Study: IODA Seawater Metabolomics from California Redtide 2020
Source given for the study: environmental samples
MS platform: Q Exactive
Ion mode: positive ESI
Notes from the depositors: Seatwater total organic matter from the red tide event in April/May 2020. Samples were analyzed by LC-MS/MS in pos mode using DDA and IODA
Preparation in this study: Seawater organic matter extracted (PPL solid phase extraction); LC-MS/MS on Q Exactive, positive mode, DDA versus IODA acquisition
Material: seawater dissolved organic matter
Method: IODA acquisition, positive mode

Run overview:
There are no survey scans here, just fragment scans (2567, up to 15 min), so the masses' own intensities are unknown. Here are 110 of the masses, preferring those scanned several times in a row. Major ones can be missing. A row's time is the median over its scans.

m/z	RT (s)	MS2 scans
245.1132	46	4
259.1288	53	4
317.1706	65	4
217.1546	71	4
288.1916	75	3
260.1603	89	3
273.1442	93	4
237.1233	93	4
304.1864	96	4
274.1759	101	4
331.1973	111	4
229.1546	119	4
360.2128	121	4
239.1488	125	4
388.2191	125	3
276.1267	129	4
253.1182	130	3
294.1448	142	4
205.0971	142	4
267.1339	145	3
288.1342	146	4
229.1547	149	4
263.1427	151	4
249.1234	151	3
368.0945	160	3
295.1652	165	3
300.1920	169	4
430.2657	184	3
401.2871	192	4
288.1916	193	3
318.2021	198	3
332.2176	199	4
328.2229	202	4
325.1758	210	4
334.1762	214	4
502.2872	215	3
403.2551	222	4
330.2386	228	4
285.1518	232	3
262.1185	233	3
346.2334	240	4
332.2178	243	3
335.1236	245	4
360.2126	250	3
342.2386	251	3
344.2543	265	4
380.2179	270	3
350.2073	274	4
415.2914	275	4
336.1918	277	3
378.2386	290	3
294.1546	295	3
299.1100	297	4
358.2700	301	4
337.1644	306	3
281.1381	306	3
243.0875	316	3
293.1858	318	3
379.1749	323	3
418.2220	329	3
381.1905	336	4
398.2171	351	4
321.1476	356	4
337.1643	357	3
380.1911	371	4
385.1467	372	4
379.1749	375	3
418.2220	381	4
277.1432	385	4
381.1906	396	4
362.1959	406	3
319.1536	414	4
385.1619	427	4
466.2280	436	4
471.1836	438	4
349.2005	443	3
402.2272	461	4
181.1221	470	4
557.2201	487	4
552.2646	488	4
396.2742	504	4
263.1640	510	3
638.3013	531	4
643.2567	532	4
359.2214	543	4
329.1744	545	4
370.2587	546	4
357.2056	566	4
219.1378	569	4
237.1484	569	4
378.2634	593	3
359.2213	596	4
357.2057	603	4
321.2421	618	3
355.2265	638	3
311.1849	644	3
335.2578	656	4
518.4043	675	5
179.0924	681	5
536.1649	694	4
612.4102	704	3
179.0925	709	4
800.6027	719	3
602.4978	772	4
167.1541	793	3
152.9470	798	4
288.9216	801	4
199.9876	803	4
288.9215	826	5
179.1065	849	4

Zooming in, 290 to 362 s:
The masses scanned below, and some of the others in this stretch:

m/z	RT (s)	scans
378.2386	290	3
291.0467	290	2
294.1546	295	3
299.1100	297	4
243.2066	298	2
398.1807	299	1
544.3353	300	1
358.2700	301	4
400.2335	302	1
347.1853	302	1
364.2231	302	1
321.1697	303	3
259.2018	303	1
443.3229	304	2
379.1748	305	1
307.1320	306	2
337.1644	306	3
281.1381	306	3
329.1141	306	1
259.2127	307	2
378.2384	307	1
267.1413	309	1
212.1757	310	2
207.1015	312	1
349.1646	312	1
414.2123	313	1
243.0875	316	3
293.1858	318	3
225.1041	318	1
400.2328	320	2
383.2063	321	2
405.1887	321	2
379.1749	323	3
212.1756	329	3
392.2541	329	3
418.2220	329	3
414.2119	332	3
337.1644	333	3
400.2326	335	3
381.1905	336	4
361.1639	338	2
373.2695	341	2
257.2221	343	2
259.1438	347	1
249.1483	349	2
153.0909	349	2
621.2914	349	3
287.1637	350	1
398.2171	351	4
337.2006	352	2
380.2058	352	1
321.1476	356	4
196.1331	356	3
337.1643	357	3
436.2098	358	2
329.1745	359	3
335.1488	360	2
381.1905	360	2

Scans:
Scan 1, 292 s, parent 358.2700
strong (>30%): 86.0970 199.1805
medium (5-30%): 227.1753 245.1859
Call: Ion C18H36N3O4+, likely [M+H]+ of C18H35N3O4; structure open.
Chance of each structure for C18H35N3O4 [M+H]+:
- Leu-leu-leu, CC(C)CC(N)C(=O)NC(CC(C)C)C(=O)NC(CC(C)C)C(=O)O, p=0.15
- Ile-Ile-Ile, CCC(C)C(N)C(=O)NC(C(=O)NC(C(=O)O)C(C)CC)C(C)CC, p=0.04
- none of these, p=0.81
Peaks:
- 245.1859 C12H25N2O3+
- 227.1753 C12H23N2O2+
- 199.1805 C11H23N2O+
- 86.0970 C5H12N+

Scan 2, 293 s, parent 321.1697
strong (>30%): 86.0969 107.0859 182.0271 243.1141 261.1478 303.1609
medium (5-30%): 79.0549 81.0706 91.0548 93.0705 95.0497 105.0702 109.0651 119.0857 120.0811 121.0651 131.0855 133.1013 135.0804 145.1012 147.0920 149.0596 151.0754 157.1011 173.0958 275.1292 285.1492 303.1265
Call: Mass differences fit 2 H2O to 285.1492, C2H6O to 275.1292, C2H4O2 to 261.1478. Small ions: 157.1011 C12H13+, 147.0920 C9H11N2+, 121.0651 C8H9O+, 120.0811 C8H10N+, 119.0857 C9H11+, 109.0651 C7H9O+, 107.0859 C8H11+, 105.0702 C8H9+, 95.0497 C6H7O+, 93.0705 C7H9+, 91.0548 C7H7+, 86.0969 C5H12N+. Often a marker: 120.0811 (phenylalanine immonium), 91.0548 (benzyl or tropylium), 86.0969 (leucine or isoleucine immonium); isomers are possible.

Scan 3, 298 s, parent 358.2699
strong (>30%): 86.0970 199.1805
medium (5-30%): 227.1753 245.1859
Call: Ion C18H36N3O4+, likely [M+H]+ of C18H35N3O4; structure open.
Chance of each structure for C18H35N3O4 [M+H]+:
- Leu-leu-leu, CC(C)CC(N)C(=O)NC(CC(C)C)C(=O)NC(CC(C)C)C(=O)O, p=0.15
- Ile-Ile-Ile, CCC(C)C(N)C(=O)NC(C(=O)NC(C(=O)O)C(C)CC)C(C)CC, p=0.04
- none of these, p=0.81
Peaks:
- 245.1859 C12H25N2O3+
- 227.1753 C12H23N2O2+
- 199.1805 C11H23N2O+
- 86.0970 C5H12N+

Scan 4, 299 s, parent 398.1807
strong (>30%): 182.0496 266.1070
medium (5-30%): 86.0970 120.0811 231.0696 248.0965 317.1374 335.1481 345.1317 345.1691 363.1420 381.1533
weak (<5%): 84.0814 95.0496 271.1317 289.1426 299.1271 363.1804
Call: Composition C19H28NO8+; not identified further. A better scan would help confirm this. Much of the strong signal is not assigned to this ion.

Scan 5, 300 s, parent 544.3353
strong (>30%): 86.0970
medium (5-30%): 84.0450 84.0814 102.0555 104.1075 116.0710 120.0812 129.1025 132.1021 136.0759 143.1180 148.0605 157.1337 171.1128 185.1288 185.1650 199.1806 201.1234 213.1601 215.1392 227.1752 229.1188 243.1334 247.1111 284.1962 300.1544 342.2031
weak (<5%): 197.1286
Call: Ion C25H46N5O8+, likely [M+H]+ of C25H45N5O8; structure open.
Peaks:
- 342.2031 C16H28N3O5+
- 284.1962 C14H26N3O3+
- 247.1111 C18H15O+
- 243.1334 C11H19N2O4+
- 229.1188 C10H17N2O4+
- 227.1752 C12H23N2O2+
- 215.1392 C10H19N2O3+
- 213.1601 C11H21N2O2+
- 201.1234 C9H17N2O3+
- 199.1806 C11H23N2O+
- 197.1286 C10H17N2O2+
- 185.1650 C10H21N2O+
- 185.1288 C9H17N2O2+
- 171.1128 C8H15N2O2+
- 157.1337 C8H17N2O+
- 148.0605 C5H10NO4+
- 143.1180 C7H15N2O+
- 136.0759 C8H10NO+
- 132.1021 C6H14NO2+
- 129.1025 C6H13N2O+
- 120.0812 C8H10N+
- 116.0710 C5H10NO2+
- 104.1075 C5H14NO+
- 102.0555 C4H8NO2+
- 86.0970 C5H12N+
- 84.0814 C5H10N+
- 84.0450 C4H6NO+

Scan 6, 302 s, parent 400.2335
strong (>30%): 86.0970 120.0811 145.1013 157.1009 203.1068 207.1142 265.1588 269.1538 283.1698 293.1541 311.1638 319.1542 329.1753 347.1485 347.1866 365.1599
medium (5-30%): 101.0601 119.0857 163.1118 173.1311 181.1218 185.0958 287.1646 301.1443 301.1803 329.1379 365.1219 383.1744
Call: Best ion formula, uncertain: C20H34NO7+. A better scan would help confirm this.
Peaks:
- 347.1866 C20H27O5+ loss of 2 H2O + NH3
- 329.1753 C20H25O4+
- 319.1542 C18H23O5+
- 311.1638 C20H23O3+
- 301.1803 C19H25O3+
- 301.1443 C18H21O4+
- 287.1646 C18H23O3+
- 283.1698 C19H23O2+
- 269.1538 C18H21O2+
- 265.1588 C19H21O+
- 203.1068 C13H15O2+
- 185.0958 C13H13O+
- 181.1218 C11H17O2+
- 163.1118 C11H15O+
- 157.1009 C12H13+
- 119.0857 C9H11+
- 101.0601 C5H9O2+

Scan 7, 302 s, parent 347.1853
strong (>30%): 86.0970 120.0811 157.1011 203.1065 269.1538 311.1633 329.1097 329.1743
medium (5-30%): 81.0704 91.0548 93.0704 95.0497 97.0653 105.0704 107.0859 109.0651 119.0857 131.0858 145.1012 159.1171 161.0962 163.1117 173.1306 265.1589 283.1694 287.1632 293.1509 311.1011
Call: Mass differences fit H2O to 329.1743, CH2O2 + H2O to 283.1694. Small ions: 163.1117 C11H15O+, 159.1171 C12H15+, 157.1011 C12H13+, 120.0811 C8H10N+, 119.0857 C9H11+, 109.0651 C7H9O+, 107.0859 C8H11+, 105.0704 C8H9+, 97.0653 C6H9O+, 95.0497 C6H7O+, 93.0704 C7H9+, 91.0548 C7H7+, 86.0970 C5H12N+, 81.0704 C6H9+. Often a marker: 120.0811 (phenylalanine immonium), 91.0548 (benzyl or tropylium), 86.0970 (leucine or isoleucine immonium); isomers are possible.

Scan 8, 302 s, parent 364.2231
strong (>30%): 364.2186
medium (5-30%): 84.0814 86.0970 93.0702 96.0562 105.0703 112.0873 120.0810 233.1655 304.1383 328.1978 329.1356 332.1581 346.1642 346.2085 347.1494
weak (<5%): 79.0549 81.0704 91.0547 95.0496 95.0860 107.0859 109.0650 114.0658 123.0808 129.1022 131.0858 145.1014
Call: Small ions: 129.1022 C6H13N2O+, 123.0808 C8H11O+, 120.0810 C8H10N+, 114.0658 C4H8N3O+, 112.0873 C5H10N3+, 109.0650 C7H9O+, 107.0859 C8H11+, 105.0703 C8H9+, 96.0562 C4H6N3+, 95.0860 C7H11+, 95.0496 C6H7O+, 93.0702 C7H9+, 91.0547 C7H7+, 84.0814 C5H10N+, 81.0704 C6H9+. Often a marker: 120.0810 (phenylalanine immonium), 91.0547 (benzyl or tropylium), 84.0814 (lysine or pipecolate immonium); isomers are possible.

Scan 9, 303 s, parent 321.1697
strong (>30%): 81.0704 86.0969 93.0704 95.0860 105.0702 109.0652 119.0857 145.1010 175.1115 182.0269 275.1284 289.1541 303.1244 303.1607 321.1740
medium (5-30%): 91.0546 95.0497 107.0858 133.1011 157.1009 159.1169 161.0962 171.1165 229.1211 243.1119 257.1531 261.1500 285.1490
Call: Mass differences fit H2O to 303.1607, 2 H2O to 285.1490, C2H6O to 275.1284, C6H10O4 to 175.1115. Small ions: 171.1165 C13H15+, 159.1169 C12H15+, 157.1009 C12H13+, 119.0857 C9H11+, 109.0652 C7H9O+, 107.0858 C8H11+, 105.0702 C8H9+, 95.0860 C7H11+, 95.0497 C6H7O+, 93.0704 C7H9+, 91.0546 C7H7+, 86.0969 C5H12N+, 81.0704 C6H9+. Often a marker: 91.0546 (benzyl or tropylium), 86.0969 (leucine or isoleucine immonium); isomers are possible.

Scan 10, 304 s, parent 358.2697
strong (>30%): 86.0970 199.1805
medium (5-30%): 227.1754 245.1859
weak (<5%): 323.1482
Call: Ion C18H36N3O4+, likely [M+H]+ of C18H35N3O4; structure open.
Chance of each structure for C18H35N3O4 [M+H]+:
- Leu-leu-leu, CC(C)CC(N)C(=O)NC(CC(C)C)C(=O)NC(CC(C)C)C(=O)O, p=0.15
- Ile-Ile-Ile, CCC(C)C(N)C(=O)NC(C(=O)NC(C(=O)O)C(C)CC)C(C)CC, p=0.04
- none of these, p=0.81
Peaks:
- 245.1859 C12H25N2O3+
- 227.1754 C12H23N2O2+
- 199.1805 C11H23N2O+
- 86.0970 C5H12N+

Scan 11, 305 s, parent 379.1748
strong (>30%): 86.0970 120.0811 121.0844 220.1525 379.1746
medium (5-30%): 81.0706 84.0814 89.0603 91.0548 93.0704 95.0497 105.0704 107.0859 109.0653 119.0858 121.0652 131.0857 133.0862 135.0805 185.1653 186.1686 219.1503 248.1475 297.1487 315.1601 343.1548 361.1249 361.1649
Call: Mass differences fit H2O to 361.1649, 2 H2O to 343.1548, CH2O2 + H2O to 315.1601. Small ions: 121.0652 C8H9O+, 120.0811 C8H10N+, 119.0858 C9H11+, 109.0653 C7H9O+, 107.0859 C8H11+, 105.0704 C8H9+, 95.0497 C6H7O+, 93.0704 C7H9+, 91.0548 C7H7+, 86.0970 C5H12N+, 84.0814 C5H10N+. Often a marker: 120.0811 (phenylalanine immonium), 91.0548 (benzyl or tropylium), 86.0970 (leucine or isoleucine immonium); isomers are possible.

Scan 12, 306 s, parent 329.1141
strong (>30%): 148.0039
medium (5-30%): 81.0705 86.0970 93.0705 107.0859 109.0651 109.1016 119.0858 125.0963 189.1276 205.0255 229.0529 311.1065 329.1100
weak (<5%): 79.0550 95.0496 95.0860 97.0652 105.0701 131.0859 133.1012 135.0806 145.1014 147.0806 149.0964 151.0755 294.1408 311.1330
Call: Best ion formula, uncertain: C12H22N2NaO5S+.
Chance of each structure for C12H22N2O5S [M+Na]+:
- CCCCCC=CC(=O)NCC(=O)NCCS(=O)(=O)O (in silico), p=0.18
- none of these, p=0.82
Peaks:
- 229.0529 C10H13O4S+
- 205.0255 C4H10N2NaO4S+
- 151.0755 C9H11O2+
- 149.0964 C10H13O+
- 125.0963 C8H13O+
- 119.0858 C9H11+
- 109.1016 C8H13+
- 109.0651 C7H9O+
- 107.0859 C8H11+
- 105.0701 C8H9+
- 97.0652 C6H9O+
- 95.0860 C7H11+
- 95.0496 C6H7O+
- 93.0705 C7H9+
- 86.0970 C5H12N+
- 81.0705 C6H9+

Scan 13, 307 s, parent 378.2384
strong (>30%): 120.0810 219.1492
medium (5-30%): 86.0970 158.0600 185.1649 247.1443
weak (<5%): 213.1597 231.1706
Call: Ion C20H32N3O4+, likely [M+H]+ of C20H31N3O4; structure open. Class: Polypeptides. A better scan would help confirm this.
Chance of each structure for C20H31N3O4 [M+H]+:
- Val-Leu-Phe, CC(C)CC(NC(=O)C(N)C(C)C)C(=O)NC(Cc1ccccc1)C(=O)O, p=0.17
- Val-Ile-Phe, CCC(C)C(NC(=O)C(N)C(C)C)C(=O)NC(Cc1ccccc1)C(=O)O, p=0.07
- none of these, p=0.76
Peaks:
- 247.1443 C14H19N2O2+
- 219.1492 C13H19N2O+
- 185.1649 C10H21N2O+
- 158.0600 C10H8NO+
- 120.0810 C8H10N+
- 86.0970 C5H12N+

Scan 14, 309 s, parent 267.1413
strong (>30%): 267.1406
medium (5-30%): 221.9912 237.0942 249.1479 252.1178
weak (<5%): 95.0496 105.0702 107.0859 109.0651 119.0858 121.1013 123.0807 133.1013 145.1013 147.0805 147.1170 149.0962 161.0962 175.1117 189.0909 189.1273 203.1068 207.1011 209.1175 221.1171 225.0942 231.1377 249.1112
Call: Best ion formula, uncertain: C15H23O2S+. This spectrum alone may not be enough to confirm it.
Peaks:
- 267.1406 C15H23O2S+ precursor
- 252.1178 C14H20O2S+•
- 237.0942 C13H17O2S+ loss of C2H6
- 231.1377 C15H19O2+
- 225.0942 C12H17O2S+ loss of C3H6
- 203.1068 C13H15O2+
- 189.1273 C13H17O+ loss of C2H6OS
- 189.0909 C12H13O2+
- 175.1117 C12H15O+ loss of C3H8OS
- 161.0962 C11H13O+
- 149.0962 C10H13O+
- 147.1170 C11H15+
- 147.0805 C10H11O+
- 123.0807 C8H11O+
- 119.0858 C9H11+
- 109.0651 C7H9O+
- 107.0859 C8H11+
- 105.0702 C8H9+
- 95.0496 C6H7O+

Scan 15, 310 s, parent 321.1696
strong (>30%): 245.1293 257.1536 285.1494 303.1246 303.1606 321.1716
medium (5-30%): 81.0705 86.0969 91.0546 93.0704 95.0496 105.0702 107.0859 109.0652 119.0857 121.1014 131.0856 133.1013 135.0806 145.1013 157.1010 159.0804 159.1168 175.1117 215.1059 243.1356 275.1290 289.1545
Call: Mass differences fit H2O to 303.1606, 2 H2O to 285.1494, C2H6O to 275.1290, CH2O2 + H2O to 257.1536. Small ions: 159.1168 C12H15+, 157.1010 C12H13+, 119.0857 C9H11+, 109.0652 C7H9O+, 107.0859 C8H11+, 105.0702 C8H9+, 95.0496 C6H7O+, 93.0704 C7H9+, 91.0546 C7H7+, 86.0969 C5H12N+, 81.0705 C6H9+. Often a marker: 91.0546 (benzyl or tropylium), 86.0969 (leucine or isoleucine immonium); isomers are possible.

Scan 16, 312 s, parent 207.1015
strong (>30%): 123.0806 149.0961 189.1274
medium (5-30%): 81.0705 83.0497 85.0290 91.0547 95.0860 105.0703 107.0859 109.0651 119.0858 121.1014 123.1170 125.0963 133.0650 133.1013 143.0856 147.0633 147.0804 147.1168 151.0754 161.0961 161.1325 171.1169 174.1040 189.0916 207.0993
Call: Composition C12H15O3+; not identified further.
Peaks:
- 207.0993 C12H15O3+ precursor
- 189.0916 C12H13O2+ loss of H2O
- 161.0961 C11H13O+ loss of CH2O2
- 151.0754 C9H11O2+ loss of C3H4O
- 149.0961 C10H13O+ loss of C2H2O2
- 147.0804 C10H11O+ loss of C2H4O2
- 143.0856 C11H11+ loss of CH2O2 + H2O
- 133.0650 C9H9O+ loss of C3H6O2
- 125.0963 C8H13O+ loss of C4H2O2
- 123.1170 C9H15+ loss of C3O3
- 123.0806 C8H11O+ loss of C4H4O2
- 119.0858 C9H11+ loss of C3H4O3
- 109.0651 C7H9O+ loss of C5H6O2
- 107.0859 C8H11+
- 105.0703 C8H9+
- 95.0860 C7H11+
- 91.0547 C7H7+
- 85.0290 C4H5O2+
- 83.0497 C5H7O+
- 81.0705 C6H9+

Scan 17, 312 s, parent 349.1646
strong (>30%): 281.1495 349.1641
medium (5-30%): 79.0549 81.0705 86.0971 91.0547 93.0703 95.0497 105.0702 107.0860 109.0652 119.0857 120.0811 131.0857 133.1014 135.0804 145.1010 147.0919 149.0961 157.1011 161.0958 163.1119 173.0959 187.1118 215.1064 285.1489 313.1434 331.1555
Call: Mass differences fit H2O to 331.1555, 2 H2O to 313.1434, CH2O2 + H2O to 285.1489, C6H10O5 to 187.1118. Small ions: 163.1119 C11H15O+, 161.0958 C11H13O+, 157.1011 C12H13+, 149.0961 C10H13O+, 147.0919 C9H11N2+, 120.0811 C8H10N+, 119.0857 C9H11+, 109.0652 C7H9O+, 107.0860 C8H11+, 105.0702 C8H9+, 95.0497 C6H7O+, 93.0703 C7H9+, 91.0547 C7H7+. Often a marker: 120.0811 (phenylalanine immonium), 91.0547 (benzyl or tropylium); isomers are possible.

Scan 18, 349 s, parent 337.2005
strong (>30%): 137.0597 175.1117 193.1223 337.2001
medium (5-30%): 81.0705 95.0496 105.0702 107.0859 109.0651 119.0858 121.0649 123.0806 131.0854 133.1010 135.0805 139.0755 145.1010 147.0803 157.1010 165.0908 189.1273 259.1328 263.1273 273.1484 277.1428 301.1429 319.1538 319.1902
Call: Best ion formula, uncertain: C19H29O5+.
Peaks:
- 337.2001 C19H29O5+ precursor
- 319.1902 C19H27O4+ loss of H2O
- 277.1428 C16H21O4+ loss of C3H8O
- 273.1484 C17H21O3+
- 263.1273 C15H19O4+ loss of C4H10O
- 259.1328 C16H19O3+
- 193.1223 C12H17O2+
- 189.1273 C13H17O+
- 175.1117 C12H15O+
- 165.0908 C10H13O2+
- 157.1010 C12H13+
- 147.0803 C10H11O+
- 139.0755 C8H11O2+
- 137.0597 C8H9O2+
- 123.0806 C8H11O+
- 121.0649 C8H9O+
- 119.0858 C9H11+
- 109.0651 C7H9O+
- 107.0859 C8H11+
- 105.0702 C8H9+
- 95.0496 C6H7O+
- 81.0705 C6H9+

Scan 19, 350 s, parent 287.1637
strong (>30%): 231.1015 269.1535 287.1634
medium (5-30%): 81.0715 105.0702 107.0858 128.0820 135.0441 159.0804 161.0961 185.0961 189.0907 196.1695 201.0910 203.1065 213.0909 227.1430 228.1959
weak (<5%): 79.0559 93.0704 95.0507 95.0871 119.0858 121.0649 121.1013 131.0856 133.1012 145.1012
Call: Composition C18H23O3+; not identified further. May be an in-source fragment.
Peaks:
- 287.1634 C18H23O3+ precursor
- 269.1535 C18H21O2+ loss of H2O
- 231.1015 C14H15O3+ loss of C4H8
- 227.1430 C16H19O+ loss of C2H4O2
- 213.0909 C14H13O2+ loss of C4H10O
- 203.1065 C13H15O2+ loss of C5H8O
- 201.0910 C13H13O2+ loss of C5H10O
- 189.0907 C12H13O2+ loss of C6H10O
- 185.0961 C13H13O+
- 161.0961 C11H13O+
- 159.0804 C11H11O+
- 135.0441 C8H7O2+
- 121.0649 C8H9O+
- 119.0858 C9H11+
- 107.0858 C8H11+
- 105.0702 C8H9+
- 93.0704 C7H9+

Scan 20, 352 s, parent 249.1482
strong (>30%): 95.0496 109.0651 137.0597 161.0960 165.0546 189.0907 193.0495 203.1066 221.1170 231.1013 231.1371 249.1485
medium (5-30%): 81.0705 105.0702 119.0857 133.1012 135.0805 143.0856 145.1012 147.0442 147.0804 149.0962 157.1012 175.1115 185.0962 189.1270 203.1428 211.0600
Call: Composition C15H21O3+; not identified further.
Peaks:
- 249.1485 C15H21O3+ precursor
- 231.1371 C15H19O2+ loss of H2O
- 221.1170 C13H17O3+ loss of C2H4
- 203.1428 C14H19O+ loss of CH2O2
- 203.1066 C13H15O2+ loss of C2H6O
- 189.1270 C13H17O+ loss of C2H4O2
- 189.0907 C12H13O2+ loss of C3H8O
- 185.0962 C13H13O+
- 175.1115 C12H15O+ loss of C3H6O2
- 165.0546 C9H9O3+ loss of C6H12
- 161.0960 C11H13O+ loss of C4H8O2
- 157.1012 C12H13+ loss of C3H8O3
- 149.0962 C10H13O+
- 147.0804 C10H11O+
- 147.0442 C9H7O2+
- 143.0856 C11H11+
- 137.0597 C8H9O2+
- 119.0857 C9H11+
- 109.0651 C7H9O+
- 105.0702 C8H9+
- 95.0496 C6H7O+
- 81.0705 C6H9+

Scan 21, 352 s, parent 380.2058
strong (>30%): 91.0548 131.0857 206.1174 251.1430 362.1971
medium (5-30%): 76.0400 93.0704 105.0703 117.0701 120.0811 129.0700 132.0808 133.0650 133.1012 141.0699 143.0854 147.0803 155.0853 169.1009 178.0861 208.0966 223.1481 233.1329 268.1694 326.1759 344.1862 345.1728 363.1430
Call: Composition C20H30NO6+; not identified further.
Peaks:
- 362.1971 C20H28NO5+ loss of H2O
- 344.1862 C20H26NO4+ loss of 2 H2O
- 326.1759 C20H24NO3+ loss of 3 H2O
- 268.1694 C18H22NO+
- 251.1430 C18H19O+
- 233.1329 C18H17+
- 223.1481 C17H19+
- 208.0966 C11H14NO3+
- 206.1174 C12H16NO2+
- 178.0861 C10H12NO2+
- 169.1009 C13H13+
- 155.0853 C12H11+
- 147.0803 C10H11O+
- 143.0854 C11H11+
- 141.0699 C11H9+
- 133.0650 C9H9O+
- 132.0808 C9H10N+
- 129.0700 C10H9+
- 120.0811 C8H10N+
- 117.0701 C9H9+
- 105.0703 C8H9+
- 93.0704 C7H9+
- 91.0548 C7H7+
- 76.0400 C2H6NO2+

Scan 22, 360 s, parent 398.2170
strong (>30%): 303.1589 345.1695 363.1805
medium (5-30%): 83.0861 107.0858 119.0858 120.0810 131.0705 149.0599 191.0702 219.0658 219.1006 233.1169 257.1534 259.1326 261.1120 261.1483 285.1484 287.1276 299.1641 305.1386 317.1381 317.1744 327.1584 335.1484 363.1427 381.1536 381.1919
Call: Ion C20H32NO7+, likely [M+NH4]+ of C20H28O7; structure open.
Peaks:
- 381.1919 C20H29O7+ loss of NH3
- 363.1805 C20H27O6+ loss of H2O + NH3
- 345.1695 C20H25O5+ loss of 2 H2O + NH3
- 335.1484 C18H23O6+
- 327.1584 C20H23O4+
- 317.1744 C19H25O4+
- 317.1381 C18H21O5+
- 305.1386 C17H21O5+
- 303.1589 C18H23O4+
- 299.1641 C19H23O3+
- 287.1276 C17H19O4+
- 285.1484 C18H21O3+
- 261.1483 C16H21O3+
- 257.1534 C17H21O2+
- 233.1169 C14H17O3+
- 191.0702 C11H11O3+
- 149.0599 C9H9O2+
- 131.0705 C6H11O3+
- 119.0858 C9H11+
- 107.0858 C8H11+
- 83.0861 C6H11+

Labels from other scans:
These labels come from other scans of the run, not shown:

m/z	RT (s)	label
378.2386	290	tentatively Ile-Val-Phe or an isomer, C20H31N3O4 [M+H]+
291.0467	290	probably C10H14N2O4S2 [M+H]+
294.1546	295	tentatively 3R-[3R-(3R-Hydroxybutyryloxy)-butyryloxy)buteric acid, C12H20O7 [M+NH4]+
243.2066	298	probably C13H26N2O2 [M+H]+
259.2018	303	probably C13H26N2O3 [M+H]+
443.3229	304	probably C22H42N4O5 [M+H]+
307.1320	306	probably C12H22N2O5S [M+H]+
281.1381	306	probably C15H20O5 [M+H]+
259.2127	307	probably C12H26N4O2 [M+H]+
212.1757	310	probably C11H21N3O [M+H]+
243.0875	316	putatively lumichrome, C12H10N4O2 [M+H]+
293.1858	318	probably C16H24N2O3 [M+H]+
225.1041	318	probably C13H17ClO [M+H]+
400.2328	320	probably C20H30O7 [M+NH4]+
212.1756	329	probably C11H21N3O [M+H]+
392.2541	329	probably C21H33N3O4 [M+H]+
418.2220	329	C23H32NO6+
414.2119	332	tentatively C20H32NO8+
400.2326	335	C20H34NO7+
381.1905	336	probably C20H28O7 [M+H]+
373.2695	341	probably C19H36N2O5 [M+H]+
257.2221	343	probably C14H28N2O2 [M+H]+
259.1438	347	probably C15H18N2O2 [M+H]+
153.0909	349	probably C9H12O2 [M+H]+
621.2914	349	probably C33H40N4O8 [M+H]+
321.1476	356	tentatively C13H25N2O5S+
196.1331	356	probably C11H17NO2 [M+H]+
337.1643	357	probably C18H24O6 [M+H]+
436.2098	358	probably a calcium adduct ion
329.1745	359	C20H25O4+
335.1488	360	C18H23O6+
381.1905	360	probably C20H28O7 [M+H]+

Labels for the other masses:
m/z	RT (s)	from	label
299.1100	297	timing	probably [M+Na]+ of the molecule that gives 294.1546 (C12H20O7)
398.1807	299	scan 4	probably C19H28NO8+ (the spectrum may be mixed)
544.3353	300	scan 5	probably C25H45N5O8 [M+H]+
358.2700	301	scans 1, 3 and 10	probably C18H35N3O4 [M+H]+
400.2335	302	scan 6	tentatively C20H34NO7+
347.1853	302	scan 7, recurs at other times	not assigned (perhaps background, or a peak's tail)
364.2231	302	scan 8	not assigned
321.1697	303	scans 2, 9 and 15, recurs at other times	not assigned (perhaps background, or a peak's tail)
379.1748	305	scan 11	not assigned
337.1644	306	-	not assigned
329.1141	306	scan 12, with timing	probably [M+Na]+ of the molecule that gives 307.1320 (C12H22N2O5S)
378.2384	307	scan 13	probably C20H31N3O4 [M+H]+
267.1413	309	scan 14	tentatively C15H23O2S+
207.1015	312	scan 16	C12H15O3+
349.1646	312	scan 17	not assigned
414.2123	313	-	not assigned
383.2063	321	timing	probably [M+H]+ of the molecule that gives 400.2328 (C20H30O7)
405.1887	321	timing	probably [M+Na]+ of the molecule that gives 400.2328 (C20H30O7)
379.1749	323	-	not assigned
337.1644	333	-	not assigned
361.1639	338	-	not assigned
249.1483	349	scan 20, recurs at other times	C15H21O3+ (perhaps background, or a peak's tail)
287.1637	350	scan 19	C18H23O3+
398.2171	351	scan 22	probably C20H28O7 [M+NH4]+
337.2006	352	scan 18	tentatively C19H29O5+
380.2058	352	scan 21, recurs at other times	C20H30NO6+ (perhaps background, or a peak's tail)

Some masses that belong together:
- At 295 s, 2 masses probably come from one molecule, tentatively 3R-[3R-(3R-Hydroxybutyryloxy)-butyryloxy)buteric acid (C12H20O7): 294.1546 [M+NH4]+ and 299.1100 [M+Na]+.
- At 306 s, 2 masses probably come from one molecule, C12H22N2O5S: 307.1320 [M+H]+ and 329.1141 [M+Na]+.
- At 320 s, 3 masses probably come from one molecule, C20H30O7: 400.2328 [M+NH4]+, 383.2063 [M+H]+ and 405.1887 [M+Na]+.